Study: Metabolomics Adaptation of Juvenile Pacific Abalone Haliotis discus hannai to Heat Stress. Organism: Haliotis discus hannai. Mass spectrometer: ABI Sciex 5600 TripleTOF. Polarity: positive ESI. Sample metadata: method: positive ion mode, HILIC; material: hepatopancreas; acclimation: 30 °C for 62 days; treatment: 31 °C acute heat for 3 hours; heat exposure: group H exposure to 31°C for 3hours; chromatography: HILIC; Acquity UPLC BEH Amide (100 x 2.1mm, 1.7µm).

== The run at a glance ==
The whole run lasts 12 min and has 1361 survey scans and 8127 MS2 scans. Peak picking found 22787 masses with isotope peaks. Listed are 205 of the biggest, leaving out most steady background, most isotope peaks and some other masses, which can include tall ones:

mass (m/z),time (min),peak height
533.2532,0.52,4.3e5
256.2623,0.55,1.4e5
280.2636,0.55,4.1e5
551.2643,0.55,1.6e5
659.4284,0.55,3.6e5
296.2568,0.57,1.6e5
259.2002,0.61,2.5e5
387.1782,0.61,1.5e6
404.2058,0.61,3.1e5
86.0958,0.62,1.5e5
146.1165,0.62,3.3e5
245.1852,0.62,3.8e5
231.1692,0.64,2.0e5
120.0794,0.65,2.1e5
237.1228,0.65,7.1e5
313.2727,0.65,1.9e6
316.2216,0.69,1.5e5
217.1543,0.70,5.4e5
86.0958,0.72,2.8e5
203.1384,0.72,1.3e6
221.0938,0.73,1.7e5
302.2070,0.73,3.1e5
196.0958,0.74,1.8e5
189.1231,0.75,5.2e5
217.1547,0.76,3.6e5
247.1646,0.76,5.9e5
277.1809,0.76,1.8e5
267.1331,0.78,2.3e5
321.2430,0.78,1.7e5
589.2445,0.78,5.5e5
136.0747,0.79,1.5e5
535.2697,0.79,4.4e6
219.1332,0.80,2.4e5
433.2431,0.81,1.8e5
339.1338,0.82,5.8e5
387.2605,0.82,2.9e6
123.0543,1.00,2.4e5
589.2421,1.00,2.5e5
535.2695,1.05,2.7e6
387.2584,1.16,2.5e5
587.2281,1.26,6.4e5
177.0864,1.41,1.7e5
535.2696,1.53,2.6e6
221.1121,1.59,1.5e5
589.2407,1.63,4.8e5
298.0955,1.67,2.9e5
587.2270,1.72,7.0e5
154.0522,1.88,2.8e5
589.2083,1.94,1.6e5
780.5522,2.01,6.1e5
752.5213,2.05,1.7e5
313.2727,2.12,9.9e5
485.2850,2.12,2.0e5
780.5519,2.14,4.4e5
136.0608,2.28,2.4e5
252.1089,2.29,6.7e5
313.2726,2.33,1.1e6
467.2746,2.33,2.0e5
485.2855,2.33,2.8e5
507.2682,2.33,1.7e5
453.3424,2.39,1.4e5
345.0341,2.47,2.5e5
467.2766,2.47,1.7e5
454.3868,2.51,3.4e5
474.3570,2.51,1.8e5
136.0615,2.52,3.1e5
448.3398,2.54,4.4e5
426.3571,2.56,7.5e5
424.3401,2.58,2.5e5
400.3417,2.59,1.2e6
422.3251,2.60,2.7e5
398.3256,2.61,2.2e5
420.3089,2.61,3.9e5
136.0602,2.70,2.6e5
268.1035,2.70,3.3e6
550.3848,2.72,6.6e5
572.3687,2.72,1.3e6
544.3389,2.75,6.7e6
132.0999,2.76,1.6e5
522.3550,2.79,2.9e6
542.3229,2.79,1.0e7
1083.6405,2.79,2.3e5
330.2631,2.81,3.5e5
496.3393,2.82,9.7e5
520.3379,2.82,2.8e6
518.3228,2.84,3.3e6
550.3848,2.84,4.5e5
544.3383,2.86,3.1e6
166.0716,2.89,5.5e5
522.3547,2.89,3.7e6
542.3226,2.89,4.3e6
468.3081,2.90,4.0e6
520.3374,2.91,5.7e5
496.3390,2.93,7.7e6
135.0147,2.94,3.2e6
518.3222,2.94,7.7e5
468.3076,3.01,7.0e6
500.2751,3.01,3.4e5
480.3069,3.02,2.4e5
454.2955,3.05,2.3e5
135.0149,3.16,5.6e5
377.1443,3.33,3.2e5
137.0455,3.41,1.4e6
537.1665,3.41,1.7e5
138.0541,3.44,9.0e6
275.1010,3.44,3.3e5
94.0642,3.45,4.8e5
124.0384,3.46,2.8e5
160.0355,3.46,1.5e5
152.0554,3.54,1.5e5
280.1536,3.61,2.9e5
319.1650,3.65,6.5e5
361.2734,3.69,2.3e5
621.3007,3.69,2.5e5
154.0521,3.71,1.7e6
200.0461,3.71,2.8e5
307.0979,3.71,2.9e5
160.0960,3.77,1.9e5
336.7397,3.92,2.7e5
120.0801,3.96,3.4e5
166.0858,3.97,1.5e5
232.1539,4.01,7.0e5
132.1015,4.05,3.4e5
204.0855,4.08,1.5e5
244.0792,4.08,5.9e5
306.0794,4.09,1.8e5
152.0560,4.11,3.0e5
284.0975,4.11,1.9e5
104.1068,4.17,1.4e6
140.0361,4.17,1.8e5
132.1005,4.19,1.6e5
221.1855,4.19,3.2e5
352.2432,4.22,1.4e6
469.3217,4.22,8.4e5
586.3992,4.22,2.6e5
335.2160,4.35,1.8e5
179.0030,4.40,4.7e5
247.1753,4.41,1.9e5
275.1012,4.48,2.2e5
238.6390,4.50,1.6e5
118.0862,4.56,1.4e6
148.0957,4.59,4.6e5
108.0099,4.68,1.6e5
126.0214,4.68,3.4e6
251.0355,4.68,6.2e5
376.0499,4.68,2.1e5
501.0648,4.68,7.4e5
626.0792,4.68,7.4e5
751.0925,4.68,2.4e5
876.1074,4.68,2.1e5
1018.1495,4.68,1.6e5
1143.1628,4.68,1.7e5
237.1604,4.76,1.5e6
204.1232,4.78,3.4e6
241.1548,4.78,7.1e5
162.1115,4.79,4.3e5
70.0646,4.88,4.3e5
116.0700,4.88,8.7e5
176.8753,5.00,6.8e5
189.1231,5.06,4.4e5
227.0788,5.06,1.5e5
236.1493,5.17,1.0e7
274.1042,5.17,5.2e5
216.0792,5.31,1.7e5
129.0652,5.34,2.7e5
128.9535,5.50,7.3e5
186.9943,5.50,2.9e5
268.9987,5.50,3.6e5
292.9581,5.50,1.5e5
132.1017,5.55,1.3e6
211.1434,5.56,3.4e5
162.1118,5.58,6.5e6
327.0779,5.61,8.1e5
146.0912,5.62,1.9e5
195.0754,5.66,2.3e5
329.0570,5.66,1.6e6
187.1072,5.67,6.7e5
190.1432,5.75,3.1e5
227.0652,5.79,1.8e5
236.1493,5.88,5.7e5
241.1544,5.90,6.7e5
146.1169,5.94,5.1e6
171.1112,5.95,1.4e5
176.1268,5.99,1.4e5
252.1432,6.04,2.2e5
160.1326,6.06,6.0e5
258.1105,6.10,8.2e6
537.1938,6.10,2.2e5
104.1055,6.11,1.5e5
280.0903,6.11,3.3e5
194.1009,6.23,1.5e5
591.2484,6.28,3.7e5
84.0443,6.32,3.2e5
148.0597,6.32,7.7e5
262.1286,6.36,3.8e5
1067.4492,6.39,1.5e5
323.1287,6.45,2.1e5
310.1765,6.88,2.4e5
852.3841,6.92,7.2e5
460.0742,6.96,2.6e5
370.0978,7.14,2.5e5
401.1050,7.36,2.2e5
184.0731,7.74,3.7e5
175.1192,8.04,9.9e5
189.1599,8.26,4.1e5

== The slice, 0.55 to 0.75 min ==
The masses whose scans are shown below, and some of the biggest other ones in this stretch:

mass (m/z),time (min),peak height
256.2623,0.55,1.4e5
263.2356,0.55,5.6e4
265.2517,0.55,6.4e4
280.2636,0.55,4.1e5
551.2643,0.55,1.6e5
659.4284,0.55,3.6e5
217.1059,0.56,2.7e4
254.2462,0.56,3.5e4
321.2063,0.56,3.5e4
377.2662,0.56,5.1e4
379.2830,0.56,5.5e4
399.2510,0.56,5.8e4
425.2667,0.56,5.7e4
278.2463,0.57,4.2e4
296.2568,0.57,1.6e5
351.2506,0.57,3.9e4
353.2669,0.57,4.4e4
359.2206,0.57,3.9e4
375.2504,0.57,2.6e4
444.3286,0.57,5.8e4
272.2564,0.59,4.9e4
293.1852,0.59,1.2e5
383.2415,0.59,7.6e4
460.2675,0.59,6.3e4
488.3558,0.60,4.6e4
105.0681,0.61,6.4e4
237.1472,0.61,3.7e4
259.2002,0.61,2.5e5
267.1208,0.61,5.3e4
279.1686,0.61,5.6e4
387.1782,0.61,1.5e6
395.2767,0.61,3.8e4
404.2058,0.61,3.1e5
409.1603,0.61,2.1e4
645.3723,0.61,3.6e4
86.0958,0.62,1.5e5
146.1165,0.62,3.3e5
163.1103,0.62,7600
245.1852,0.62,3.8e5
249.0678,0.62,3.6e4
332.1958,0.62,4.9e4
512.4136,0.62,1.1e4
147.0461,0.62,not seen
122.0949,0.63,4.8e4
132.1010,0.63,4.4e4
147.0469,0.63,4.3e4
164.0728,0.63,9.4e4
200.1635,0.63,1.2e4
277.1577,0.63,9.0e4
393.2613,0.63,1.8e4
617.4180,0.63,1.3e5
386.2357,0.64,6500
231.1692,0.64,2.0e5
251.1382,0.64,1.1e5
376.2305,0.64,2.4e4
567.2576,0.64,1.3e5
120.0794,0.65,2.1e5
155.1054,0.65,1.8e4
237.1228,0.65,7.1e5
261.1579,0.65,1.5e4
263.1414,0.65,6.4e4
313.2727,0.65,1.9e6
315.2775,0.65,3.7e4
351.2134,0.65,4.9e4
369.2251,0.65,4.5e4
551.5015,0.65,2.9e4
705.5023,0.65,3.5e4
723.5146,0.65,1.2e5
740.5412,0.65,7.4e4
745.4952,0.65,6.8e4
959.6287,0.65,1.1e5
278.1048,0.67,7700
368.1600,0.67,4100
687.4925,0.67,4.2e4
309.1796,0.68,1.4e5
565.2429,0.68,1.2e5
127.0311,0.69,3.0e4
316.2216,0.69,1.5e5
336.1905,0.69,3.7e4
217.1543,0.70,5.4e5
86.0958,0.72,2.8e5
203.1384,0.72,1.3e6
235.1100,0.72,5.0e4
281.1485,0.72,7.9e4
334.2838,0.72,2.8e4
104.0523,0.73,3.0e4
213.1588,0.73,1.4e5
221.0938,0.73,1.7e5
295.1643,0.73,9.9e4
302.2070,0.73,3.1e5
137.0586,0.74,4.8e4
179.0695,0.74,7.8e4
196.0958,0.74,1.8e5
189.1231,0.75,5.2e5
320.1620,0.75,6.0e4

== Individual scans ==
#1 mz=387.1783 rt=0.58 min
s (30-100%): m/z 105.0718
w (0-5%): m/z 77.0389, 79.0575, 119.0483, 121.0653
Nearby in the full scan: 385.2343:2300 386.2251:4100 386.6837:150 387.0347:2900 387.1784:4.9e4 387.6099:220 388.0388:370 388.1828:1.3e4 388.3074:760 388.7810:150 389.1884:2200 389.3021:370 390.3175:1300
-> Tentative composition C22H27O6+.
Structure candidates for C22H26O6 [M+H]+, most likely first:
Cc1ccc(C2OC3COC(c4ccc(C)cc4)OC3C(C(O)CO)O2)cc1 (49%)
not listed (51%)
Assigned peaks:
105.0718 = C8H9+

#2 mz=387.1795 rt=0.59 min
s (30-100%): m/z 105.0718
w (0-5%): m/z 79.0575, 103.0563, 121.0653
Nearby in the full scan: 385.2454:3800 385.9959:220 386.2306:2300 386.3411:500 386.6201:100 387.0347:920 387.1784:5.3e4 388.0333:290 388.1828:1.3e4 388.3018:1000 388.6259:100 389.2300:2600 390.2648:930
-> C22H27O6+; most likely C22H26O6 as [M+H]+. No structure assigned. This ion alone may not settle the call.
Assigned peaks:
105.0718 = C8H9+

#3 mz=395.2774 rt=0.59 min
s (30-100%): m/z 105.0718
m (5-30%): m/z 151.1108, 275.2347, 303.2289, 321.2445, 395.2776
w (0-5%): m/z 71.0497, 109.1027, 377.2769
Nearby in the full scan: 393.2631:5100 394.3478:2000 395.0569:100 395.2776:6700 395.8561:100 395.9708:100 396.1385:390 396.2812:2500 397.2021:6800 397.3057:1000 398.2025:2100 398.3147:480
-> Tentative composition C23H39O5+. This ion alone may not settle the call.
Assigned peaks:
105.0718 = C8H9+
321.2445 = C20H33O3+ (loss of C3H6O2)

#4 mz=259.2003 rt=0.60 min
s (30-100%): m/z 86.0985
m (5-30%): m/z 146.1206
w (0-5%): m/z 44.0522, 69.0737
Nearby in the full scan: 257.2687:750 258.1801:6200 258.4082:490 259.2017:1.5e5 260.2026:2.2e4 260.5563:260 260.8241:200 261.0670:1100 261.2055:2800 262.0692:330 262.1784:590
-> The ion is C13H27N2O3+.
Assigned peaks:
86.0985 = C5H12N+ (loss of C8H15NO3)

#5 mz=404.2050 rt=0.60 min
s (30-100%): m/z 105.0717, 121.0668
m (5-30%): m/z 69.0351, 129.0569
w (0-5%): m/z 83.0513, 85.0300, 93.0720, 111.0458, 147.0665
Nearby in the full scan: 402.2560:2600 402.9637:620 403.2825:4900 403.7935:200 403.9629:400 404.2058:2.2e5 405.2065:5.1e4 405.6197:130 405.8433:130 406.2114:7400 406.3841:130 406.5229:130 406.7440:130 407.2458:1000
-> Elutes with scan 2, and together they fit one molecule, C22H26O6, as [M+H]+ there and [M+NH4]+ here. That would make the ion C22H30NO6+.
Structure candidates for C22H26O6 [M+NH4]+, most likely first:
Cc1ccc(C2OC3COC(c4ccc(C)cc4)OC3C(C(O)CO)O2)cc1 (47%)
Cc1ccc(C2OCC(C(O)C(O)C3COC(c4ccc(C)cc4)O3)O2)cc1 (9%)
Cc1ccccc1C1OC2COC(c3ccccc3C)OC2C(C(O)CO)O1 (4%)
Cc1ccc(C2OCC(C3OC(c4ccc(C)cc4)OC3C(O)CO)O2)cc1 (3%)
not listed (37%)
Assigned peaks:
69.0351 = C4H5O+
93.0720 = C7H9+
105.0717 = C8H9+
121.0668 = C8H9O+
129.0569 = C6H9O3+
147.0665 = C6H11O4+

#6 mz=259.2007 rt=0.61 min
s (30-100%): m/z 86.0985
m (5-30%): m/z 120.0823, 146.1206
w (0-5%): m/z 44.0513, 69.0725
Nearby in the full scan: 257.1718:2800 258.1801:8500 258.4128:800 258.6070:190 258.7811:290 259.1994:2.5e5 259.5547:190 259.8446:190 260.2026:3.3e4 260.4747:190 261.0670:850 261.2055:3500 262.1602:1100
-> C13H27N2O3+; most likely C13H26N2O3 as [M+H]+. No structure assigned. Class: Carboxylic acids and derivatives.
Assigned peaks:
86.0985 = C5H12N+ (loss of C8H15NO3)
120.0823 = C8H10N+

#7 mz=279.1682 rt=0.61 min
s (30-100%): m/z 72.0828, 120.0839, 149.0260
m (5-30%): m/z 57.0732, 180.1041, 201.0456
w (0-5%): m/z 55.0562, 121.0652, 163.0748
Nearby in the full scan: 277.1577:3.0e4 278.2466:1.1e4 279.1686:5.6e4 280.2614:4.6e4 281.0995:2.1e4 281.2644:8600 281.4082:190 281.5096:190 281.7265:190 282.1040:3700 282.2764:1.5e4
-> C15H23N2O3+; most likely C15H22N2O3 as [M+H]+. No structure assigned. Class: Carboxylic acids and derivatives.
Structure candidates for C15H22N2O3 [M+H]+, most likely first:
H-Leu-Phe-OH, CC(C)CC(N)C(=O)NC(Cc1ccccc1)C(=O)O (5%)
H-Phe-Leu-OH, CC(C)CC(NC(=O)C(N)Cc1ccccc1)C(=O)O (5%)
not listed (90%)
Assigned peaks:
72.0828 = C4H10N+
149.0260 = C8H5O3+ (loss of C7H18N2)
180.1041 = C10H14NO2+ (loss of C5H9NO)

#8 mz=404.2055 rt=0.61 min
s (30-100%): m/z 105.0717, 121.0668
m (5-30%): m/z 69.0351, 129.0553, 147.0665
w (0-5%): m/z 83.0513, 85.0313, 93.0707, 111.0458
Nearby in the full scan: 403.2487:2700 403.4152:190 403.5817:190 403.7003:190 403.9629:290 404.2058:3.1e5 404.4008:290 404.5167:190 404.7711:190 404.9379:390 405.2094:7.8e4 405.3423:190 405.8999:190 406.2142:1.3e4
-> Appears at about the same time as scan 2, and together they fit one molecule, C22H26O6, as [M+H]+ there and [M+NH4]+ here. The ion is then C22H30NO6+.
Structure candidates for C22H26O6 [M+NH4]+, most likely first:
Cc1ccc(C2OC3COC(c4ccc(C)cc4)OC3C(C(O)CO)O2)cc1 (47%)
Cc1ccc(C2OCC(C(O)C(O)C3COC(c4ccc(C)cc4)O3)O2)cc1 (9%)
Cc1ccccc1C1OC2COC(c3ccccc3C)OC2C(C(O)CO)O1 (4%)
Cc1ccc(C2OCC(C3OC(c4ccc(C)cc4)OC3C(O)CO)O2)cc1 (3%)
not listed (37%)
Assigned peaks:
69.0351 = C4H5O+
93.0707 = C7H9+
105.0717 = C8H9+
111.0458 = C6H7O2+
121.0668 = C8H9O+
129.0553 = C6H9O3+
147.0665 = C6H11O4+

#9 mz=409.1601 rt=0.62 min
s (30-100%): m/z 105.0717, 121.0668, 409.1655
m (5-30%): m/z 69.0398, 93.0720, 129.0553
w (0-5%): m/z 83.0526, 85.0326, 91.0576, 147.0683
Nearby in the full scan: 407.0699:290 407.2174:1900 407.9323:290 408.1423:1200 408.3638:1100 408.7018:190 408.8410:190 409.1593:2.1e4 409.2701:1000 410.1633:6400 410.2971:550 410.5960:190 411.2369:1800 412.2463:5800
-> Appears at about the same time as scan 2, and the two masses fit one molecule, C22H26O6, as [M+H]+ there and [M+Na]+ here. So this ion is probably C22H26NaO6+.
Assigned peaks:
93.0720 = C7H9+
105.0717 = C8H9+
121.0668 = C8H9O+
129.0553 = C6H9O3+
409.1655 = C22H26NaO6+ (precursor)

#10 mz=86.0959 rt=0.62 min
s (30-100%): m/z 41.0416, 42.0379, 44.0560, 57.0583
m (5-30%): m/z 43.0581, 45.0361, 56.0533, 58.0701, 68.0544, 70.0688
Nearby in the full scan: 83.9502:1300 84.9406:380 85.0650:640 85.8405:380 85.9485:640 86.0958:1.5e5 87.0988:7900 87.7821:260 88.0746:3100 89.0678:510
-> C5H12N+; most likely C5H11N as [M+H]+. No structure assigned. Much of the strong signal is not assigned to this ion.

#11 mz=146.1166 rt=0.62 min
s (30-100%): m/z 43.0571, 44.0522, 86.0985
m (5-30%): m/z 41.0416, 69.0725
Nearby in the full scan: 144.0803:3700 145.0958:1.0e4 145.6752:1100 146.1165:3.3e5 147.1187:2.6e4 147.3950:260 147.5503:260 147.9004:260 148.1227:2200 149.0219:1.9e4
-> The ion is C7H16NO2+. Much of the strong signal is not assigned to this ion.

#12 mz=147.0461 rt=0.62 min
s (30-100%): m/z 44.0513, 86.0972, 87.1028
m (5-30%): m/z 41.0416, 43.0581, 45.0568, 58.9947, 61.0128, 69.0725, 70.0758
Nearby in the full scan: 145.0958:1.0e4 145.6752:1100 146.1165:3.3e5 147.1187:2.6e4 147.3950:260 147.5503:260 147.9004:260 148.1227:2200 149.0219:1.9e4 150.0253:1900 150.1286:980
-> Small ions: 44.0513 C2H6N+. No formula scored well. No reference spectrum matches.

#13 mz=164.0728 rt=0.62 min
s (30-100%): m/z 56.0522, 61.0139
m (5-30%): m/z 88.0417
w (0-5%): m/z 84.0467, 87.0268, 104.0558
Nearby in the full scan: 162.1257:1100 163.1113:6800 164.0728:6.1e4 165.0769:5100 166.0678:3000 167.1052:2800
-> The ion is C6H14NO2S+. Much of the strong signal is not assigned to this ion.

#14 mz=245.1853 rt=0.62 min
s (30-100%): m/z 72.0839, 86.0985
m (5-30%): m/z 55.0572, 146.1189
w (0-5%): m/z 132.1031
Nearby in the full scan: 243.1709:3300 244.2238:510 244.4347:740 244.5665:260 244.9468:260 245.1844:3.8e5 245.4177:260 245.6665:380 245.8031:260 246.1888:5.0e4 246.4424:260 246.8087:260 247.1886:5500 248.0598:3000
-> C12H25N2O3+; most likely C12H24N2O3 as [M+H]+. No structure assigned. Much of the strong signal is not assigned to this ion.

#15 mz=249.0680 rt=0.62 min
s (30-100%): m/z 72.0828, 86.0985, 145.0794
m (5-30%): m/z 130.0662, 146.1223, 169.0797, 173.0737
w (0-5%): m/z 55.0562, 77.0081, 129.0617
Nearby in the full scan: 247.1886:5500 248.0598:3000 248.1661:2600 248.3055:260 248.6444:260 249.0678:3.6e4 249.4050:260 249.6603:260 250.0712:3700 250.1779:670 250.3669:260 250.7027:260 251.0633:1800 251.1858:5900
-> Tentative formulas, best first: C12H13N2O2S+ 0.80. Top candidate: [M+H]+ of C12H12N2O2S. Under C12H13N2O2S+: assigned product ions: 173.0737 C10H9N2O+, 130.0662 C9H8N+, 55.0562 C4H7+. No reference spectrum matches.

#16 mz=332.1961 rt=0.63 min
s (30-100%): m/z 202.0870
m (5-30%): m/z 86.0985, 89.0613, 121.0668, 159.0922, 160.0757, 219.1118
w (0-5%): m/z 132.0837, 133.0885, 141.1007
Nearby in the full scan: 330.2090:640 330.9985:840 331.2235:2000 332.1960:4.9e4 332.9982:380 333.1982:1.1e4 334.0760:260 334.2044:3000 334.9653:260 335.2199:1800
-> Tentatively COC(=O)C(Cc1c[nH]c2ccccc12)NC(=O)C(N)CC(C)C or a related isomer (C18H25N3O3, [M+H]+). Class: Carboxylic acids and derivatives.
Assigned peaks:
86.0985 = C5H12N+
121.0668 = C8H9O+
159.0922 = C10H11N2+ (loss of C8H15NO3)
160.0757 = C10H10NO+ (loss of C8H16N2O2)
202.0870 = C12H12NO2+ (loss of C6H14N2O)

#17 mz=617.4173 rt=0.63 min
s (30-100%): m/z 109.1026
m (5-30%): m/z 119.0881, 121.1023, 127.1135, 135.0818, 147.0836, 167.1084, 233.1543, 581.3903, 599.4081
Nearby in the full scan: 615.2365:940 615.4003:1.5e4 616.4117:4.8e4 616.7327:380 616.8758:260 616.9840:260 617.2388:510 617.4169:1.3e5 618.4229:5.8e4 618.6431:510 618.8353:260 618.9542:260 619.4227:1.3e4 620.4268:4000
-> C40H57O5+; most likely C40H56O5 as [M+H]+. No structure assigned.
Structure candidates for C40H56O5 [M+H]+, most likely first:
Fucoxanthinol, CC(C=C=C1C(C)(C)CC(O)CC1(C)O)=CC=CC(C)=CC=CC=C(C)C=CC=C(C)C(=O)CC12OC1(C)CC(O)CC2(C)C (44%)
Allenicmytiloxanthin, CC(C=C=C1C(C)(C)CC(O)CC1(C)O)=CC=CC(C)=CC=CC=C(C)C=CC=C(C)C(O)=CC(=O)C1(C)CC(O)CC1(C)C (5%)
CC(C=CC=C(C)C=CC12OC1(C)CC(O)CC2(C)C)=CC=CC=C(C)C=CC=C(C=C=C1C(C)(C)CC(O)CC1(C)O)CO (5%)
not listed (46%)
Assigned peaks:
109.1026 = C8H13+
119.0881 = C9H11+
121.1023 = C9H13+
127.1135 = C8H15O+
135.0818 = C9H11O+
167.1084 = C10H15O2+
233.1543 = C15H21O2+

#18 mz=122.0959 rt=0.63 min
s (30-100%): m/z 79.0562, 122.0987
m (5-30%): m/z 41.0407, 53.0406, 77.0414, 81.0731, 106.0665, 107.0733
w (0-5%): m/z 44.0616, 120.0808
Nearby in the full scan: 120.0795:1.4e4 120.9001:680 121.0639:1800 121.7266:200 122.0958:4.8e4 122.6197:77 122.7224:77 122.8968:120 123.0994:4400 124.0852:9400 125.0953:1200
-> C8H12N+; most likely C8H11N as [M+H]+. No structure assigned.
Structure candidates for C8H11N [M+H]+, most likely first:
2,4,6-Trimethylpyridine, Cc1cc(C)nc(C)c1 (48%)
2,3,6-trimethylpyridine, Cc1ccc(C)c(C)n1 (6%)
not listed (46%)
Assigned peaks:
79.0562 = C6H7+ (loss of C2H5N)
106.0665 = C7H8N+ (loss of CH4)
122.0987 = C8H12N+ (precursor)

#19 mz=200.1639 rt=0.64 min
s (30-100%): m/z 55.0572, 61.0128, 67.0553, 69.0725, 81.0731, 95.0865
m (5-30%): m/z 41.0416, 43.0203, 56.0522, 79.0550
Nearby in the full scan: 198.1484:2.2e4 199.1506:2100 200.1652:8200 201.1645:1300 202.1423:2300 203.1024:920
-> Tentative composition C11H22NO2+. The call may need more than this one scan. Much of the strong signal is not assigned to this ion.

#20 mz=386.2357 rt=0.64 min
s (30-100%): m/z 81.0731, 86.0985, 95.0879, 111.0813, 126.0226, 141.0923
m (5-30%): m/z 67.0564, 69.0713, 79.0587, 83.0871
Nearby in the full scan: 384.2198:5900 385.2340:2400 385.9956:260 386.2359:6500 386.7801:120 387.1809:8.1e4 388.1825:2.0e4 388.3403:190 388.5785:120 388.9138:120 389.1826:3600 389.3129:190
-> Tentative composition C20H36NO4S+.
Assigned peaks:
69.0713 = C5H9+
83.0871 = C6H11+
86.0985 = C5H12N+
111.0813 = C7H11O+
126.0226 = C2H8NO3S+
141.0923 = C8H13O2+

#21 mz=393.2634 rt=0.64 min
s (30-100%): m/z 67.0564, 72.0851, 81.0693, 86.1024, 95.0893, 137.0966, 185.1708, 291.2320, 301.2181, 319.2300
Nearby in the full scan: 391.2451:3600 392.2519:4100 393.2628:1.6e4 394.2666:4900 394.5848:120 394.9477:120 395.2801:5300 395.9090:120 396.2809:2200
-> No formula scored well. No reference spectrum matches.

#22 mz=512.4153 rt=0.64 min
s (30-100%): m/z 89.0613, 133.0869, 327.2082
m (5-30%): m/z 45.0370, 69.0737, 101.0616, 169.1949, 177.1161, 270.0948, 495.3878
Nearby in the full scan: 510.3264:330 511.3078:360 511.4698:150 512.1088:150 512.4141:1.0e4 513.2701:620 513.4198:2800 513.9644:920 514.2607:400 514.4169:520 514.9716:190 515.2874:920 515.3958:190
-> Tentatively Dodecylheptaglycol, CCCCCCCCCCCCOCCOCCOCCOCCOCCOCCOCCO or a related isomer (C26H54O8, [M+NH4]+).
Assigned peaks:
89.0613 = C4H9O2+
101.0616 = C5H9O2+
133.0869 = C6H13O3+
169.1949 = C12H25+

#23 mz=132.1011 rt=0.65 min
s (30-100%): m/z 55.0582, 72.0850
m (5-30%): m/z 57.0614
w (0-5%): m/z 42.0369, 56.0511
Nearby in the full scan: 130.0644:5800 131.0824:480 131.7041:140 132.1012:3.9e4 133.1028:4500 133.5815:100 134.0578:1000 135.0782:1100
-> Tentative composition C6H14NO2+. A better scan would help confirm this. Much of the strong signal is not assigned to this ion.

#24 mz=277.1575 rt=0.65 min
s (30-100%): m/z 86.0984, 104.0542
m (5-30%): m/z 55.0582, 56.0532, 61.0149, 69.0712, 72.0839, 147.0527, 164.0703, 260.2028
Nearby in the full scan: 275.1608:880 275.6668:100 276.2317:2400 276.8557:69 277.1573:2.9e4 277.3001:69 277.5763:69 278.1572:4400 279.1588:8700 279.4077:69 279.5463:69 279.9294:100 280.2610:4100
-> Tentative composition C12H25N2O3S+. The call may need more than this one scan.
Assigned peaks:
69.0712 = C5H9+
86.0984 = C5H12N+ (loss of C7H13NO3S)
104.0542 = C4H10NS+ (loss of C8H15NO3)

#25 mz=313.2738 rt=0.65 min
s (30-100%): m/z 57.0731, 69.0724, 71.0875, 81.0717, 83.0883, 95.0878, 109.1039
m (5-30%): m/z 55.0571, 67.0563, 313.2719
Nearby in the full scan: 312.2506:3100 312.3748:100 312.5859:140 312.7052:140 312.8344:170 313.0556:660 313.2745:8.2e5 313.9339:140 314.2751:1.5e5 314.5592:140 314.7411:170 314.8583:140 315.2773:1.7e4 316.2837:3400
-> The ion is C19H37O3+. May be an in-source fragment.
Assigned peaks:
67.0563 = C5H7+
71.0875 = C5H11+
81.0717 = C6H9+
95.0878 = C7H11+

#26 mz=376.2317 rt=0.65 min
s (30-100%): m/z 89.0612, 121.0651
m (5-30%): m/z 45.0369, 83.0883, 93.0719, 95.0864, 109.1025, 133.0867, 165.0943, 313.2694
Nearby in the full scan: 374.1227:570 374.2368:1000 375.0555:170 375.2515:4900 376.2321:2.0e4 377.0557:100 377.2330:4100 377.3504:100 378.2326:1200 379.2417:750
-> Likely OCCOCCOCCOCCOCCOCCOc1ccccc1 (C18H30O7, [M+NH4]+).
Structure candidates for C18H30O7 [M+NH4]+, most likely first:
OCCOCCOCCOCCOCCOCCOc1ccccc1 (73%)
not listed (27%)
Assigned peaks:
89.0612 = C4H9O2+ (*CCOCCO)
93.0719 = C7H9+
95.0864 = C7H11+
109.1025 = C8H13+
121.0651 = C8H9O+ (*CCOc1ccccc1)
133.0867 = C6H13O3+ (*CCOCCOCCO)

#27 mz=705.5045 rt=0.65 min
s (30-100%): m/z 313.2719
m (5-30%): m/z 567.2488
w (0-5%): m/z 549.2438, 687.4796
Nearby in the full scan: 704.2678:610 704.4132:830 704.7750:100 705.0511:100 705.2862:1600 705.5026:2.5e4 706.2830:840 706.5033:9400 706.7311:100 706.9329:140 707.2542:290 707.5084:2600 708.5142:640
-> Tentative composition C38H74O9P+. This ion alone may not settle the call.

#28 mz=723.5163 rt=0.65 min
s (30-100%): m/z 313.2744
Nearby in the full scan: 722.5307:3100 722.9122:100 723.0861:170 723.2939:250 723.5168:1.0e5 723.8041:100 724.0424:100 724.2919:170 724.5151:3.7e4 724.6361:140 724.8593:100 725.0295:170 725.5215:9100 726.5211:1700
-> Tentative composition C38H76O10P+.
Assigned peaks:
313.2744 = C19H37O3+

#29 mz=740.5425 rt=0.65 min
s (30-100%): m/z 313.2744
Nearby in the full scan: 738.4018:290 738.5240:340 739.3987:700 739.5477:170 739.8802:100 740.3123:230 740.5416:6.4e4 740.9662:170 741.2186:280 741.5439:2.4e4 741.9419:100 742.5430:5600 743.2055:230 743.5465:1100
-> Elutes with scan 28, and together they fit one molecule, C38H75O10P, as [M+H]+ there and [M+NH4]+ here. So this ion is probably C38H79NO10P+.
Assigned peaks:
313.2744 = C19H37O3+

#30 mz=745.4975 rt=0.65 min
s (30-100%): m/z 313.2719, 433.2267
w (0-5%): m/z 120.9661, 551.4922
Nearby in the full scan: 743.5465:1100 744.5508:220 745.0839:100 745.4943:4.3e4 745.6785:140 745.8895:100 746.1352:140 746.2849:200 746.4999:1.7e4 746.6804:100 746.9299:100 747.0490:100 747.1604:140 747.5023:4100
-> Appears at about the same time as scan 29, and together they fit one molecule, C38H75O10P, as [M+NH4]+ there and [M+Na]+ here. The ion is then C38H75NaO10P+.

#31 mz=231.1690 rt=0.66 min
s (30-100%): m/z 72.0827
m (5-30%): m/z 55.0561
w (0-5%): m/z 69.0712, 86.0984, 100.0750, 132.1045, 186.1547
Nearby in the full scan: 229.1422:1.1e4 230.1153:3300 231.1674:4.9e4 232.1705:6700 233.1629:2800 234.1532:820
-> C11H23N2O3+; most likely C11H22N2O3 as [M+H]+. No structure assigned.
Structure candidates for C11H22N2O3 [M+H]+, most likely first:
Valylleucine, CC(C)CC(NC(=O)C(N)C(C)C)C(=O)O (15%)
ValylIsoleucine, CCC(C)C(NC(=O)C(N)C(C)C)C(=O)O (9%)
not listed (76%)
Assigned peaks:
55.0561 = C4H7+ (loss of C7H16N2O3)
69.0712 = C5H9+ (loss of C6H14N2O3)
72.0827 = C4H10N+ (loss of C7H13NO3)
86.0984 = C5H12N+ (loss of C6H11NO3)
100.0750 = C5H10NO+ (loss of C6H13NO2)

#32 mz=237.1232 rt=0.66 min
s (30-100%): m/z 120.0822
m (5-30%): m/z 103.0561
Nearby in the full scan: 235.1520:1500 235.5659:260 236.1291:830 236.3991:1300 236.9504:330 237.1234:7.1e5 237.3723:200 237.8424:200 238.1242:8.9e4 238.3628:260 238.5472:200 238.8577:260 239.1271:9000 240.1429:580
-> C12H17N2O3+; most likely C12H16N2O3 as [M+H]+. No structure assigned. Class: Carboxylic acids and derivatives.
Assigned peaks:
103.0561 = C8H7+ (loss of C4H10N2O3)
120.0822 = C8H10N+ (loss of C4H7NO3)

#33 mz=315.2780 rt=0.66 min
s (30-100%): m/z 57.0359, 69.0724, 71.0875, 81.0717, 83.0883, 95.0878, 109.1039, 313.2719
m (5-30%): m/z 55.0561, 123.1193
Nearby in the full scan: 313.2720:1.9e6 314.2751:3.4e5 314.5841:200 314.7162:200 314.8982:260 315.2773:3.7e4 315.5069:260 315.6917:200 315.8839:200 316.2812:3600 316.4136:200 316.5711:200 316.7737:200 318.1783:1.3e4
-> Tentative composition C19H37O3+. The selected precursor is its M+2 isotope peak.

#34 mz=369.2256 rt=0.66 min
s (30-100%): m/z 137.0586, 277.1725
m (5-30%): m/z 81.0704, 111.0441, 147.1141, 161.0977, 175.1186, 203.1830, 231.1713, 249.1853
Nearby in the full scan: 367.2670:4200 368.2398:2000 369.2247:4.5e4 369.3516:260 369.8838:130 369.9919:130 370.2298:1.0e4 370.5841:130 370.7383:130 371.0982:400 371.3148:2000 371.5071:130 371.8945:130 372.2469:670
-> Tentative composition C20H33O6+. This ion alone may not settle the call.

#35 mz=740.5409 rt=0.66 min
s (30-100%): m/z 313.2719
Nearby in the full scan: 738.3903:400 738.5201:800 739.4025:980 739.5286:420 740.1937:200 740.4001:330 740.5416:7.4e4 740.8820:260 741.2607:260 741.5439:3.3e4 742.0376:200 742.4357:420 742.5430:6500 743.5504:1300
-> Appears at about the same time as scan 28, and together they fit one molecule, C38H75O10P, as [M+H]+ there and [M+NH4]+ here. The ion is then C38H79NO10P+.

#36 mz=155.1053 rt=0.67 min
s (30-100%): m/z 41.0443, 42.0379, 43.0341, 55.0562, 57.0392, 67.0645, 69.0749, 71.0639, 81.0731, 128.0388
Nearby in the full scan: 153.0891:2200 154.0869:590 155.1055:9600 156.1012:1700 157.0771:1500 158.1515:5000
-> Tentative composition C9H15O2+. May be an in-source fragment. Much of the strong signal is not assigned to this ion.

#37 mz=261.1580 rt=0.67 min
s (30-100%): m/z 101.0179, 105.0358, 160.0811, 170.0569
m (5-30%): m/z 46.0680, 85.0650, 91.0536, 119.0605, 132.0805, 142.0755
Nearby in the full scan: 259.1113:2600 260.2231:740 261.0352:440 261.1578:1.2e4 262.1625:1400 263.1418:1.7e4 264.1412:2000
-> The ion is C15H21N2O2+. This ion alone may not settle the call. Much of the strong signal is not assigned to this ion.

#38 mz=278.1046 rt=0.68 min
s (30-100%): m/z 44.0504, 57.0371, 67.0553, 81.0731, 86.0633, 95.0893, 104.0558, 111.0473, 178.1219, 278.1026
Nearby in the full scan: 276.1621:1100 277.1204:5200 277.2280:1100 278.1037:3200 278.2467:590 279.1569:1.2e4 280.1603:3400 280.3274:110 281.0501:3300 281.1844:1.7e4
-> Small ions: 67.0553 C5H7+, 44.0504 C2H6N+. No formula scored well. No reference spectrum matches.

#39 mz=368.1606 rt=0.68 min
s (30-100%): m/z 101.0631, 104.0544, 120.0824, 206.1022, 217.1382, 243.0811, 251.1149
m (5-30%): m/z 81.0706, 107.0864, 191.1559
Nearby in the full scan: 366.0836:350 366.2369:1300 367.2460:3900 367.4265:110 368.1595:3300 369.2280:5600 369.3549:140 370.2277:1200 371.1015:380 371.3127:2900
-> Small ions: 120.0824 C8H10N+, 107.0864 C8H11+, 81.0706 C6H9+. No formula scored well. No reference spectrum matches.

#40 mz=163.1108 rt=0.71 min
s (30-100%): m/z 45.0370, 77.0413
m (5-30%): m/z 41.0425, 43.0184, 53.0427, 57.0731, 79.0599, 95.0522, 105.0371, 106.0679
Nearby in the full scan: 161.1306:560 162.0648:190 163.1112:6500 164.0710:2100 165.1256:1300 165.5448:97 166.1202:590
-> Small ions: 43.0184 C2H3O+. No formula scored well. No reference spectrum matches.

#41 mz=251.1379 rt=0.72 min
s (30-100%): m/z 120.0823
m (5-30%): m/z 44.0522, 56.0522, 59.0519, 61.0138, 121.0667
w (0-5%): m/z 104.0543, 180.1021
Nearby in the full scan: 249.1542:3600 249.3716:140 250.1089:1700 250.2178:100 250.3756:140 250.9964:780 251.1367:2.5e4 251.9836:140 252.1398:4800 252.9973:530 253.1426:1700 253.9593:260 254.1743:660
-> Tentatively COC(=O)C(Cc1ccccc1)NC(=O)C(C)N or a related isomer (C13H18N2O3, [M+H]+). Class: Carboxylic acids and derivatives.
Assigned peaks:
120.0823 = C8H10N+ (loss of C5H9NO3)
121.0667 = C8H9O+ (loss of C5H10N2O2)

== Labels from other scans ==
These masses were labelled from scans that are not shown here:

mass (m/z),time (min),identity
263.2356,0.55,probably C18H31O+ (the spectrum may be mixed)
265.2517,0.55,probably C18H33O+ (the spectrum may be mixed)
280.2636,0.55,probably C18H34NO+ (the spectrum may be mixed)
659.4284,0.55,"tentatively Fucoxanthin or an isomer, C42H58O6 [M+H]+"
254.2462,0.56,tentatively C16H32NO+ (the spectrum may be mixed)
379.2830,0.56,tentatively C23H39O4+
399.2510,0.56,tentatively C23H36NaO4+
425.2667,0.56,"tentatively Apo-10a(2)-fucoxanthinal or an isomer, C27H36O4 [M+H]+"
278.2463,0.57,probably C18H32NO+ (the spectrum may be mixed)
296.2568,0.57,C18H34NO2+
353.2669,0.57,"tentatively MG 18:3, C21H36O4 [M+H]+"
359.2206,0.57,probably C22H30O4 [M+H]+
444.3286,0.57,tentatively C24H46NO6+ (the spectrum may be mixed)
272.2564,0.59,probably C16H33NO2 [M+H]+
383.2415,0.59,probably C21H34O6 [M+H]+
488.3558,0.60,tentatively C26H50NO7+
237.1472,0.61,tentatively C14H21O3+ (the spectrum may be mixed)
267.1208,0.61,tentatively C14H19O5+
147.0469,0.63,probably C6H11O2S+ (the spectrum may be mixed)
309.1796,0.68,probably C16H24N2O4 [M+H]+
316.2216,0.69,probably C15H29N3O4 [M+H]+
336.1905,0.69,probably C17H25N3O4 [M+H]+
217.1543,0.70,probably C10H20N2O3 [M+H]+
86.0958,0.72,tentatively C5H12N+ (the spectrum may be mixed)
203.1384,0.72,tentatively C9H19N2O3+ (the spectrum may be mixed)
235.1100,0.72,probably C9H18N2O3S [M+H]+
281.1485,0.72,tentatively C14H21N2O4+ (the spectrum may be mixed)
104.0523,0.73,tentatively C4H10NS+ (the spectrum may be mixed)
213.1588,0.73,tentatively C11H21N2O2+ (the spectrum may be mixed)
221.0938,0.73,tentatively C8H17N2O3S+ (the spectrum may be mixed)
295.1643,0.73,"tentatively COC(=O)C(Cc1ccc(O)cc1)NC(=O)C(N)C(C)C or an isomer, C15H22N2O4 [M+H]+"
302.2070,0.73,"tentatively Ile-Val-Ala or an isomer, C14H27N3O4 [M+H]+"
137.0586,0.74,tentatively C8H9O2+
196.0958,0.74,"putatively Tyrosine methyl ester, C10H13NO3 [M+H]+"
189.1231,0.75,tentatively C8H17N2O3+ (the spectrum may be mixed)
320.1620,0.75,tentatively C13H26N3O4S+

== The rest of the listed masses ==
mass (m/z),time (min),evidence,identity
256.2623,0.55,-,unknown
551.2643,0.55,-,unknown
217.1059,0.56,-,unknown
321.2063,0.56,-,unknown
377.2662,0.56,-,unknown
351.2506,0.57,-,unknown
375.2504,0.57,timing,probably [M+Na]+ of the molecule that gives 353.2669 (tentatively MG 18:3)
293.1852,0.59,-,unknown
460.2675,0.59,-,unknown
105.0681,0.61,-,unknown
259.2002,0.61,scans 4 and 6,probably C13H26N2O3 [M+H]+
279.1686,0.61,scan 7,probably C15H22N2O3 [M+H]+
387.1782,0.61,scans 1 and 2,probably C22H26O6 [M+H]+
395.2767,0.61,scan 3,tentatively C23H39O5+
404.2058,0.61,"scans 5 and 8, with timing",probably [M+NH4]+ of the molecule that gives 387.1782 (C22H26O6)
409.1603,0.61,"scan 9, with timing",probably [M+Na]+ of the molecule that gives 387.1782 (C22H26O6)
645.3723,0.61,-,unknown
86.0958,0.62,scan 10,probably C5H11N [M+H]+ (the spectrum may be mixed)
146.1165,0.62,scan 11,probably C7H16NO2+ (the spectrum may be mixed)
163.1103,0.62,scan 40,unknown
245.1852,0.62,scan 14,probably C12H24N2O3 [M+H]+ (the spectrum may be mixed)
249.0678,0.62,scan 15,unknown
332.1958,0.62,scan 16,"tentatively COC(=O)C(Cc1c[nH]c2ccccc12)NC(=O)C(N)CC(C)C or an isomer, C18H25N3O3 [M+H]+"
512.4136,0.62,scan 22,"tentatively Dodecylheptaglycol or an isomer, C26H54O8 [M+NH4]+, usually a lab contaminant"
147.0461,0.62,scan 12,unknown
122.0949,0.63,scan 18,probably C8H11N [M+H]+
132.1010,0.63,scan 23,tentatively C6H14NO2+ (the spectrum may be mixed)
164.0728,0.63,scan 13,probably C6H14NO2S+ (the spectrum may be mixed)
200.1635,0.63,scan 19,tentatively C11H22NO2+ (the spectrum may be mixed)
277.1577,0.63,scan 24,tentatively C12H25N2O3S+
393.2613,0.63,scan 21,unknown
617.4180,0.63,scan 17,probably C40H56O5 [M+H]+
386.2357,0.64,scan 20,tentatively C20H36NO4S+
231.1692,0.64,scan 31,probably C11H22N2O3 [M+H]+
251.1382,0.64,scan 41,"tentatively COC(=O)C(Cc1ccccc1)NC(=O)C(C)N or an isomer, C13H18N2O3 [M+H]+"
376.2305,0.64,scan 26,"likely OCCOCCOCCOCCOCCOCCOc1ccccc1, C18H30O7 [M+NH4]+, usually a lab contaminant"
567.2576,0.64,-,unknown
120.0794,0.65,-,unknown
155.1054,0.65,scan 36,tentatively C9H15O2+ (the spectrum may be mixed)
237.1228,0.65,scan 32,probably C12H16N2O3 [M+H]+
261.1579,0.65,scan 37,probably C15H21N2O2+ (the spectrum may be mixed)
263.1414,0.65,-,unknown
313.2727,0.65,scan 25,C19H37O3+
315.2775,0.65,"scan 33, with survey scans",probably an isotope peak of 313.2727
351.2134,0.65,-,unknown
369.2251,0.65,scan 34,tentatively C20H33O6+
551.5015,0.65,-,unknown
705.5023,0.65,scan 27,tentatively C38H74O9P+
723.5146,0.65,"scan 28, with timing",probably [M+H]+ of the molecule that gives 740.5412 (C38H75O10P)
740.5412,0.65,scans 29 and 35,probably C38H75O10P [M+NH4]+
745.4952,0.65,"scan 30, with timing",probably [M+Na]+ of the molecule that gives 740.5412 (C38H75O10P)
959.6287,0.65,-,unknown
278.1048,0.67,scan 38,unknown
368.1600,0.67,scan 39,unknown
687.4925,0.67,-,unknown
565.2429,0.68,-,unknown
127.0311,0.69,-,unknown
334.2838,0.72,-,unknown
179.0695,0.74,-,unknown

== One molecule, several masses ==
- At 0.57 min, 2 masses probably come from one molecule, tentatively MG 18:3 (C21H36O4): 353.2669 [M+H]+ and 375.2504 [M+Na]+.
- At 0.61 min, 3 masses probably come from one molecule, C22H26O6: 387.1782 [M+H]+, 409.1603 [M+Na]+ and 404.2058 [M+NH4]+.
- At 0.65 min, 3 masses probably come from one molecule, C38H75O10P: 740.5412 [M+NH4]+, 723.5146 [M+H]+ and 745.4952 [M+Na]+.